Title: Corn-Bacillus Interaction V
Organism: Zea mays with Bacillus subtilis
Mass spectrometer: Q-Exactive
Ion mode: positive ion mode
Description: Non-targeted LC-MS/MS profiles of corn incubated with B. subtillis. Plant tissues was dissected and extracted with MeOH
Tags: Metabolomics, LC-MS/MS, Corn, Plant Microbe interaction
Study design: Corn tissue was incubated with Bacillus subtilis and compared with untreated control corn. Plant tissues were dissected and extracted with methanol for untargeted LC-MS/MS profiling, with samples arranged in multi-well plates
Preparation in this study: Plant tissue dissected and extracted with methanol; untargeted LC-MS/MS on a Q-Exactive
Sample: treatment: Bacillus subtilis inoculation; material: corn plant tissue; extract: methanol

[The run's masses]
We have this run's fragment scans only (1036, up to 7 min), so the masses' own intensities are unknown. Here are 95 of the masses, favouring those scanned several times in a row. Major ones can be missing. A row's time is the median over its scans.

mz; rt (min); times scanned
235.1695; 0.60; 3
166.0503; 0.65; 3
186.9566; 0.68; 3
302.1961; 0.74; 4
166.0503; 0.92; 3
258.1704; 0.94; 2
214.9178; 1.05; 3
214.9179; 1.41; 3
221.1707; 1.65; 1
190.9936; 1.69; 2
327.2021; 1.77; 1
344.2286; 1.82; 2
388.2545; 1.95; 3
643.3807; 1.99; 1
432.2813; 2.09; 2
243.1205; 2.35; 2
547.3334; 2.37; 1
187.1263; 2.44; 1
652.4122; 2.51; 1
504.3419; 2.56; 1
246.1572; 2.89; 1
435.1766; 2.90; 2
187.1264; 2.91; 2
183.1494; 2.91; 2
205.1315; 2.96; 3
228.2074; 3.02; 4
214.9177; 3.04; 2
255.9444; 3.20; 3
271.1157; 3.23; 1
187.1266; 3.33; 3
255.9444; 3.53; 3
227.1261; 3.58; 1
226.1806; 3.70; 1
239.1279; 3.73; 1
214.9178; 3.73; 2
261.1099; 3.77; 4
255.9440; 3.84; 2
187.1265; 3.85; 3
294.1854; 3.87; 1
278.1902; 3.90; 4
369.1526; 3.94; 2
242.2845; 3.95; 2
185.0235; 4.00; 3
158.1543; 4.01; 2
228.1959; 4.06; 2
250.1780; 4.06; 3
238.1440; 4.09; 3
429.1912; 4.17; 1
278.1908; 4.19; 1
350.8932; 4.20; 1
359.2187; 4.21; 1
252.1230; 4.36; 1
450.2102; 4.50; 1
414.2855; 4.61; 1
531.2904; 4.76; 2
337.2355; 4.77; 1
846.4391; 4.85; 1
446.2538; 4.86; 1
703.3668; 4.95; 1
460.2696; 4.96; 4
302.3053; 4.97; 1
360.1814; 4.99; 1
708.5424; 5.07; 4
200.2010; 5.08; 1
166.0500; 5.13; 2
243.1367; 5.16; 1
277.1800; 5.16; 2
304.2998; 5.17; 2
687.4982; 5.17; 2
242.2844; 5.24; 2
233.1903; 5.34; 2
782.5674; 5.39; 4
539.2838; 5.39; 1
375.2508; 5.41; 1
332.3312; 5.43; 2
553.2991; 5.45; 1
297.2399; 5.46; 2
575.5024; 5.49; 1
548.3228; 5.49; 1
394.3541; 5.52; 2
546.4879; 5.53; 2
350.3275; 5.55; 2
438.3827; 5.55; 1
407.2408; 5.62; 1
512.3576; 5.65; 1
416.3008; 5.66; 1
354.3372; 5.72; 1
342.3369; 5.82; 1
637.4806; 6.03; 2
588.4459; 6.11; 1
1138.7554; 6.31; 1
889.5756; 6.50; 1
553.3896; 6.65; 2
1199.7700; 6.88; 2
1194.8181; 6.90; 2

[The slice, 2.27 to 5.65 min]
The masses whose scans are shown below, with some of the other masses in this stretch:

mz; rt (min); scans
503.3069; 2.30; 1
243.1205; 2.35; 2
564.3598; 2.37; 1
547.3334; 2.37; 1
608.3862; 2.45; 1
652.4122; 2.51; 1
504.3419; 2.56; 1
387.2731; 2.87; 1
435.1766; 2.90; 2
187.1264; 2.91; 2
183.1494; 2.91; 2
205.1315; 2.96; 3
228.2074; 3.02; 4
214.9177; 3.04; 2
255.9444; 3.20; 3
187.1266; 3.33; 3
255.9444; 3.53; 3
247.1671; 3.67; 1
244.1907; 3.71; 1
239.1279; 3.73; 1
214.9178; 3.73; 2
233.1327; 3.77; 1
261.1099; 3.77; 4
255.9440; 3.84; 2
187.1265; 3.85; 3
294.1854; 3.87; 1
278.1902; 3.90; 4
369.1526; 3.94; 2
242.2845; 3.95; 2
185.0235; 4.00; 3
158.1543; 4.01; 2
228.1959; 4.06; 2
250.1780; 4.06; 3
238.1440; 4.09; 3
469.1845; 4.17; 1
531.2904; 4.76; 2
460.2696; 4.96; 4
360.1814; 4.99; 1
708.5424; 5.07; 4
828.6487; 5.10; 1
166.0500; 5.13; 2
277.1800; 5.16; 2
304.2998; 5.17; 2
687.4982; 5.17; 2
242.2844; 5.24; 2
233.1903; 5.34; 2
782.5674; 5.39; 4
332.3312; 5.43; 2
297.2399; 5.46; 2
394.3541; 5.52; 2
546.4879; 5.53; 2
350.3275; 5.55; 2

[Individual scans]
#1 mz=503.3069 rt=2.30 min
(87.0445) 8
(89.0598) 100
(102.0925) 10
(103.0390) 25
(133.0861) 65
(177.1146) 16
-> [M+H]+, C22H46O12, C(COCCOCCO)OCCOCCOCCOCCOCCOCCOCCOCCO, undecaethylene glycol [level 2].
Peak assignments: 133.0861 C6H13O3+ (*CCOCCOCCO) | 89.0598 C4H9O2+ (*CCOCCO) | 87.0445 C4H7O2+

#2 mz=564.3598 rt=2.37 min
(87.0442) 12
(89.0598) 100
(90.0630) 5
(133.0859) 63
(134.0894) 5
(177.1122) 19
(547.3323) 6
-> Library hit: dodecaethylene glycol; C24H50O13; [M+NH4]+; OCCOCCOCCOCCOCCOCCOCCOCCOCCOCCOCCOCCO.
Peak assignments: 547.3323 C24H51O13+ (loss of NH3) | 177.1122 C8H17O4+ (*CCOCCOCCOCCO) | 133.0859 C6H13O3+ (*CCOCCOCCO) | 89.0598 C4H9O2+ (*CCOCCO) | 87.0442 C4H7O2+

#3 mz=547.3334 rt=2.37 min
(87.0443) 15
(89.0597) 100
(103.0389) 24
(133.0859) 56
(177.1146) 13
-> Comes out with scan 2, and together they fit one molecule, C24H50O13, as [M+NH4]+ there and [M+H]+ here. [M+H]+ of C24H50O13, probably dodecaethylene glycol, OCCOCCOCCOCCOCCOCCOCCOCCOCCOCCOCCOCCO. (p = 0.82). Likely class: Organooxygen compounds.
Candidates for C24H50O13 [M+H]+, with the chance of each: 82% dodecaethylene glycol, OCCOCCOCCOCCOCCOCCOCCOCCOCCOCCOCCOCCO | 18% other
Peak assignments: 133.0859 C6H13O3+ (*CCOCCOCCO) | 103.0389 C4H7O3+ | 89.0597 C4H9O2+ (*CCOCCO) | 87.0443 C4H7O2+

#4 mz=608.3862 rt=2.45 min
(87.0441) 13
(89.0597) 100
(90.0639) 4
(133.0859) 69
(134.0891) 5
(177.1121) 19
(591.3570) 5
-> C26H54O14, seen as [M+NH4]+. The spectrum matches HO-PEG13-OH, OCCOCCOCCOCCOCCOCCOCCOCCOCCOCCOCCOCCOCCO (MSI level 2).
Peak assignments: 177.1121 C8H17O4+ (*CCOCCOCCOCCO) | 133.0859 C6H13O3+ (*CCOCCOCCO) | 89.0597 C4H9O2+ (*CCOCCO) | 87.0441 C4H7O2+

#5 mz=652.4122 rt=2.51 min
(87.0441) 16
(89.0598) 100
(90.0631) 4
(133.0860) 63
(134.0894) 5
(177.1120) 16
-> Tentative: HO-PEG14-OH (C28H58O15, [M+NH4]+), OCCOCCOCCOCCOCCOCCOCCOCCOCCOCCOCCOCCOCCOCCO, or a close isomer.
Peak assignments: 177.1120 C8H17O4+ | 133.0860 C6H13O3+ | 89.0598 C4H9O2+ | 87.0441 C4H7O2+

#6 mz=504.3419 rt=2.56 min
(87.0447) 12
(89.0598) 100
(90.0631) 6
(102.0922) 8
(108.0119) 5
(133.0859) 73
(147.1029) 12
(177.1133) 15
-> Likely formula C22H46O11 ([M+NH4]+, ion C22H50NO11+). (p = 0.95). Likely class: Organooxygen compounds.
Candidates for C22H46O11 [M+NH4]+, with the chance of each: 50% CCOCCOCCOCCOCCOCCOCCOCCOCCOCCOCCO | 4% CCC(O)COCCOCCOCCOCCOCCOCCOCCOCCOCCO | 46% other
Peak assignments: 133.0859 C6H13O3+ | 89.0598 C4H9O2+ | 87.0447 C4H7O2+

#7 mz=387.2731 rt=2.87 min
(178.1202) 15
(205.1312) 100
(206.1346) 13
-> Ion formula C20H36N4NaO2+; adduct and structure open. (p = 0.98).
Peak assignments: 205.1312 C10H18N2NaO+ (loss of C10H18N2O) | 178.1202 C9H17NNaO+

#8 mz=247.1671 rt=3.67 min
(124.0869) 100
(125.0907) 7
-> Ion formula C12H19N6+; adduct and structure open. (p = 0.97).
Peak assignments: 124.0869 C6H10N3+ (loss of C6H9N3)

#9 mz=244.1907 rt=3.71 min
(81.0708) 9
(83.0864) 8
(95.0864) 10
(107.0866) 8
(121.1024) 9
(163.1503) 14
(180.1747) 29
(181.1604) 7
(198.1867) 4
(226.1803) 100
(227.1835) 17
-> Likely formula C13H25NO3 ([M+H]+, ion C13H26NO3+). (p = 0.96).
Candidates for C13H25NO3 [M+H]+, with the chance of each: 21% 13-amino-13-oxotridecanoic acid, NC(=O)CCCCCCCCCCCC(=O)O (in silico) | 79% other
Peak assignments: 226.1803 C13H24NO2+ (loss of H2O) | 180.1747 C12H22N+ (loss of CH2O2 + H2O) | 95.0864 C7H11+ (loss of C6H15NO3) | 83.0864 C6H11+ (loss of C7H15NO3) | 81.0708 C6H9+ (loss of C7H17NO3)

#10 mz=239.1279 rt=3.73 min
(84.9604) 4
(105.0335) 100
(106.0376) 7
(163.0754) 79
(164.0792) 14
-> Likely formula C13H18O4 ([M+H]+, ion C13H19O4+). (p = 0.97). Likely class: Benzene and substituted derivatives.
Peak assignments: 163.0754 C10H11O2+ (loss of C3H8O2) | 105.0335 C7H5O+ (loss of C6H14O3)

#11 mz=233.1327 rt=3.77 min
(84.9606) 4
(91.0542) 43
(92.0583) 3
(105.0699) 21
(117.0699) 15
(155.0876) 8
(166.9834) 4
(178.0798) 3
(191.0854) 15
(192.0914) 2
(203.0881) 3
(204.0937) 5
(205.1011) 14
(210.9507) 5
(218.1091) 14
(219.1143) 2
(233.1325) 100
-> Ion formula C18H17+; adduct and structure open. (p = 1.00).
Candidates, with the chance of each: 11% C=CC=C1c2ccccc2CCc2ccccc21 as [M+H]+ | 3% OCCC=C1c2ccccc2CCc2ccccc21 as [M+H-H2O]+ | 86% other
Peak assignments: 233.1325 C18H17+ precursor | 218.1091 C17H14+• | 205.1011 C16H13+ (loss of C2H4) | 204.0937 C16H12+• | 191.0854 C15H11+ (loss of C3H6) | 117.0699 C9H9+ (loss of C9H8) | 105.0699 C8H9+ (loss of C10H8) | 91.0542 C7H7+ (loss of C11H10)

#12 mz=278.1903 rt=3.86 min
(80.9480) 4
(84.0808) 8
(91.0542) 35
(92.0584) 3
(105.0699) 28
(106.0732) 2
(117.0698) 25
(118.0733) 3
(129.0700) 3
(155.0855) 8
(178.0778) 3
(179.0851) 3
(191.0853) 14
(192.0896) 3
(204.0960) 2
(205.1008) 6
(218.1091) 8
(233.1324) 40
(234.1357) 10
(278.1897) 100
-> Ion formula C20H24N+; adduct and structure open. (p = 1.00). Likely class: Dibenzocycloheptenes.
Peak assignments: 278.1897 C20H24N+ precursor | 233.1324 C18H17+ (loss of C2H7N) | 218.1091 C17H14+• | 205.1008 C16H13+ (loss of C4H11N) | 191.0853 C15H11+ (loss of C5H13N) | 179.0851 C14H11+ (loss of C6H13N) | 155.0855 C12H11+ (loss of C8H13N) | 129.0700 C10H9+ (loss of C10H15N) | 117.0698 C9H9+ (loss of C11H15N) | 105.0699 C8H9+ (loss of C12H15N) | 91.0542 C7H7+ (loss of C13H17N) | 84.0808 C5H10N+ (loss of C15H14)

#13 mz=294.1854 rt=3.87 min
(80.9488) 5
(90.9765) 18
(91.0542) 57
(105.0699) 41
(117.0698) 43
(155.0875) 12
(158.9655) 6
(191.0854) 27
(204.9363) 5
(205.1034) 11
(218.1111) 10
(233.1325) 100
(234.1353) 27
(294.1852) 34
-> Ion formula C20H24NO+; adduct and structure open. (p = 1.00). Likely class: Dibenzocycloheptenes.
Peak assignments: 294.1852 C20H24NO+ precursor | 233.1325 C18H17+ (loss of C2H7NO) | 191.0854 C15H11+ (loss of C5H13NO) | 117.0698 C9H9+ (loss of C11H15NO) | 105.0699 C8H9+ (loss of C12H15NO) | 91.0542 C7H7+

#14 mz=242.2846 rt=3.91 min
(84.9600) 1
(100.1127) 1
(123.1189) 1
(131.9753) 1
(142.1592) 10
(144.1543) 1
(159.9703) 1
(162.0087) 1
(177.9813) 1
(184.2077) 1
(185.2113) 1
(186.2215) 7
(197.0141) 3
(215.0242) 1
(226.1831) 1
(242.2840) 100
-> C16H36N, seen as [M]+; assigned to Tetrabutylammonium, CCCC[N+](CCCC)(CCCC)CCCC. (p = 0.94).
Candidates for C16H36N [M]+, with the chance of each: 94% Tetrabutylammonium, CCCC[N+](CCCC)(CCCC)CCCC | 6% other
Peak assignments: 242.2840 C16H36N+ precursor | 186.2215 C12H28N+ (loss of C4H8) | 142.1592 C9H20N+ (loss of C7H16) | 100.1127 C6H14N+ (loss of C10H22)

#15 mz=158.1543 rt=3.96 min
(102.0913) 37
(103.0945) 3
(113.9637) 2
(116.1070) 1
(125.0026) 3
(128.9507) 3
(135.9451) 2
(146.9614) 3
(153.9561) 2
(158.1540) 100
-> Likely formula C9H19NO ([M+H]+, ion C9H20NO+). (p = 0.97).
Peak assignments: 158.1540 C9H20NO+ precursor | 116.1070 C6H14NO+ (loss of C3H6) | 102.0913 C5H12NO+ (loss of C4H8)

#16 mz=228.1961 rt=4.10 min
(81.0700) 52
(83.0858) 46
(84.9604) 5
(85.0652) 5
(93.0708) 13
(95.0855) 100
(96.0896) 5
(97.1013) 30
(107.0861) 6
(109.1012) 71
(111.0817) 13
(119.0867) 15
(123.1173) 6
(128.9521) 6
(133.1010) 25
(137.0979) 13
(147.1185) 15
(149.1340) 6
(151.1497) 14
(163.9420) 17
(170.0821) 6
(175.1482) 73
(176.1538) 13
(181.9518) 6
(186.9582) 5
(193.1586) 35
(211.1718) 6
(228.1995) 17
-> Ion formula C13H26NO2+; adduct and structure open. (p = 1.00). Likely class: Fatty Acyls.
Peak assignments: 193.1586 C13H21O+ (loss of H2O + NH3) | 175.1482 C13H19+ (loss of 2 H2O + NH3) | 133.1010 C10H13+ | 123.1173 C9H15+ (loss of C4H11NO2) | 109.1012 C8H13+ (loss of C5H13NO2) | 107.0861 C8H11+ | 97.1013 C7H13+ (loss of C6H13NO2) | 95.0855 C7H11+ (loss of C6H15NO2) | 93.0708 C7H9+ | 85.0652 C5H9O+ (loss of C8H17NO) | 83.0858 C6H11+ (loss of C7H15NO2) | 81.0700 C6H9+ (loss of C7H17NO2)

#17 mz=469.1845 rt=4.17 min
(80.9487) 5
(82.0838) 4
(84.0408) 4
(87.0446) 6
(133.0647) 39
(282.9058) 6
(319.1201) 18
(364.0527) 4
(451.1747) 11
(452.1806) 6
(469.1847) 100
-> Ion formula C24H30NaO8+; adduct and structure open. This ion alone may not settle the call. (p = 0.95).
Peak assignments: 469.1847 C24H30NaO8+ precursor | 452.1806 C24H29NaO7+• | 451.1747 C24H28NaO7+ (loss of H2O) | 133.0647 C9H9O+ | 87.0446 C4H7O2+

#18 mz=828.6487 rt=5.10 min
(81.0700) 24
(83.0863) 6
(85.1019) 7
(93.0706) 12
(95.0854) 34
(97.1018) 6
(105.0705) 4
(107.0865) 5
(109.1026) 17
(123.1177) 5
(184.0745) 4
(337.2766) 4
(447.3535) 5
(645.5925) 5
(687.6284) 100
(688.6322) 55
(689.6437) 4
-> Lipid: PE 42:2 (C47H90NO8P, [M+H]+).
Peak assignments: 689.6437 C45H85O4+ (loss of C2H6NO4P) | 687.6284 C45H83O4+ (loss of C2H8NO4P) | 645.5925 C39H82O4P+ (loss of C8H9NO4) | 123.1177 C9H15+ | 107.0865 C8H11+ | 105.0705 C8H9+ | 97.1018 C7H13+ | 95.0854 C7H11+ | 93.0706 C7H9+ | 85.1019 C6H13+ | 83.0863 C6H11+ | 81.0700 C6H9+

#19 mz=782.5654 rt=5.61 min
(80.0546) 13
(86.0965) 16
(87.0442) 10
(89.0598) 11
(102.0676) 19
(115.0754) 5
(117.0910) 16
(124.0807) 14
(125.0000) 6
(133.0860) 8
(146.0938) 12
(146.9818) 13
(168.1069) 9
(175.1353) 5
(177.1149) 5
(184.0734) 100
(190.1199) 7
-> Ion formula C42H82NNaO8P+; adduct and structure open. (p = 0.92). Likely class: Glycerophospholipids. A better scan would help confirm this.
Peak assignments: 190.1199 C10H17NNaO+ | 146.9818 C2H5NaO4P+ | 146.0938 C8H13NNa+ | 117.0910 C6H13O2+ | 115.0754 C6H11O2+ | 87.0442 C4H7O2+ | 86.0965 C5H12N+

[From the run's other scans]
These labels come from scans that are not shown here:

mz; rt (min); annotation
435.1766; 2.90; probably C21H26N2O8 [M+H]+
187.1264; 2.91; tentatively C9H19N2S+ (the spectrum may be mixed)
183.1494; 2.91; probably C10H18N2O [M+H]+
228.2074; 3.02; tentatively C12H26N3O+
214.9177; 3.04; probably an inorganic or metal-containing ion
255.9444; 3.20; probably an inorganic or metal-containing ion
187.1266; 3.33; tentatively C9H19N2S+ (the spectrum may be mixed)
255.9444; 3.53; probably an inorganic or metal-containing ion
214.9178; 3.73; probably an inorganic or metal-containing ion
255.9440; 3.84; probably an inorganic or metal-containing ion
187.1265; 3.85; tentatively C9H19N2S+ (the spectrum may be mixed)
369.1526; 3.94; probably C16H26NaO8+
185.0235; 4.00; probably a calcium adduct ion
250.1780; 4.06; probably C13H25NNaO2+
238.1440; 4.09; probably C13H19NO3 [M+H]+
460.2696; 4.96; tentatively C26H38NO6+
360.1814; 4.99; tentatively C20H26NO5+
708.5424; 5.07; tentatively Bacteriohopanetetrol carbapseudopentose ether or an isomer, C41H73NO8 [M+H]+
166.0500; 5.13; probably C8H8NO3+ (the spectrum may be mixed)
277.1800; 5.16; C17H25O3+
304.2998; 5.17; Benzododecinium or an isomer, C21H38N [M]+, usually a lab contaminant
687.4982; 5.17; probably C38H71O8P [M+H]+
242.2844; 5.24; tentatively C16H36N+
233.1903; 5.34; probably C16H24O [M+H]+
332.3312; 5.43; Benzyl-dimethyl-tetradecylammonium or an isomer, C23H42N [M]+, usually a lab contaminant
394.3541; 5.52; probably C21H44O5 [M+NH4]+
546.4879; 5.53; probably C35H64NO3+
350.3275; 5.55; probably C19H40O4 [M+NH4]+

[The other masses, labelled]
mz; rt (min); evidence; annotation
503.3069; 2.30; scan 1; putatively undecaethylene glycol, C22H46O12 [M+H]+, usually a lab contaminant
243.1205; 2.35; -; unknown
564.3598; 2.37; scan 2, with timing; probably [M+NH4]+ of the molecule that gives 547.3334 (likely dodecaethylene glycol), usually a lab contaminant
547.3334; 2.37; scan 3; likely dodecaethylene glycol, C24H50O13 [M+H]+, usually a lab contaminant
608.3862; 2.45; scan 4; putatively HO-PEG13-OH, C26H54O14 [M+NH4]+, usually a lab contaminant
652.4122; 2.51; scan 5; tentatively HO-PEG14-OH or an isomer, C28H58O15 [M+NH4]+, usually a lab contaminant
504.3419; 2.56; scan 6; probably C22H46O11 [M+NH4]+
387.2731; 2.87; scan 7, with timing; probably [2M+Na]+ of the molecule that gives 183.1494 (C10H18N2O)
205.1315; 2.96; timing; probably [M+Na]+ of the molecule that gives 183.1494 (C10H18N2O)
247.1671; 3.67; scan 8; C12H19N6+
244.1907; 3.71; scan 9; probably C13H25NO3 [M+H]+
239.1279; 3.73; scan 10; probably C13H18O4 [M+H]+
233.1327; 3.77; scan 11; C18H17+
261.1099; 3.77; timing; probably [M+Na]+ of the molecule that gives 239.1279 (C13H18O4)
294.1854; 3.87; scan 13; C20H24NO+
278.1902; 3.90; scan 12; C20H24N+
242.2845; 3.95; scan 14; Tetrabutylammonium, C16H36N [M]+, usually a lab contaminant
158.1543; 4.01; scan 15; probably C9H19NO [M+H]+
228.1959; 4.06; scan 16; C13H26NO2+
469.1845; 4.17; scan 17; probably C24H30NaO8+
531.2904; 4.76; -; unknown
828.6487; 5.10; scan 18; PE 42:2, C47H90NO8P [M+H]+
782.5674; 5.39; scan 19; probably C42H82NNaO8P+
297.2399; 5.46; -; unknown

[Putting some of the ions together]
- At 2.37 min, 2 masses probably come from one molecule, likely dodecaethylene glycol (C24H50O13), usually a lab contaminant: 547.3334 [M+H]+ and 564.3598 [M+NH4]+.
- At 2.91 min, 3 masses probably come from one molecule, C10H18N2O: 183.1494 [M+H]+, 205.1315 [M+Na]+ and 387.2731 [2M+Na]+.
- At 3.73 min, 2 masses probably come from one molecule, C13H18O4: 239.1279 [M+H]+ and 261.1099 [M+Na]+.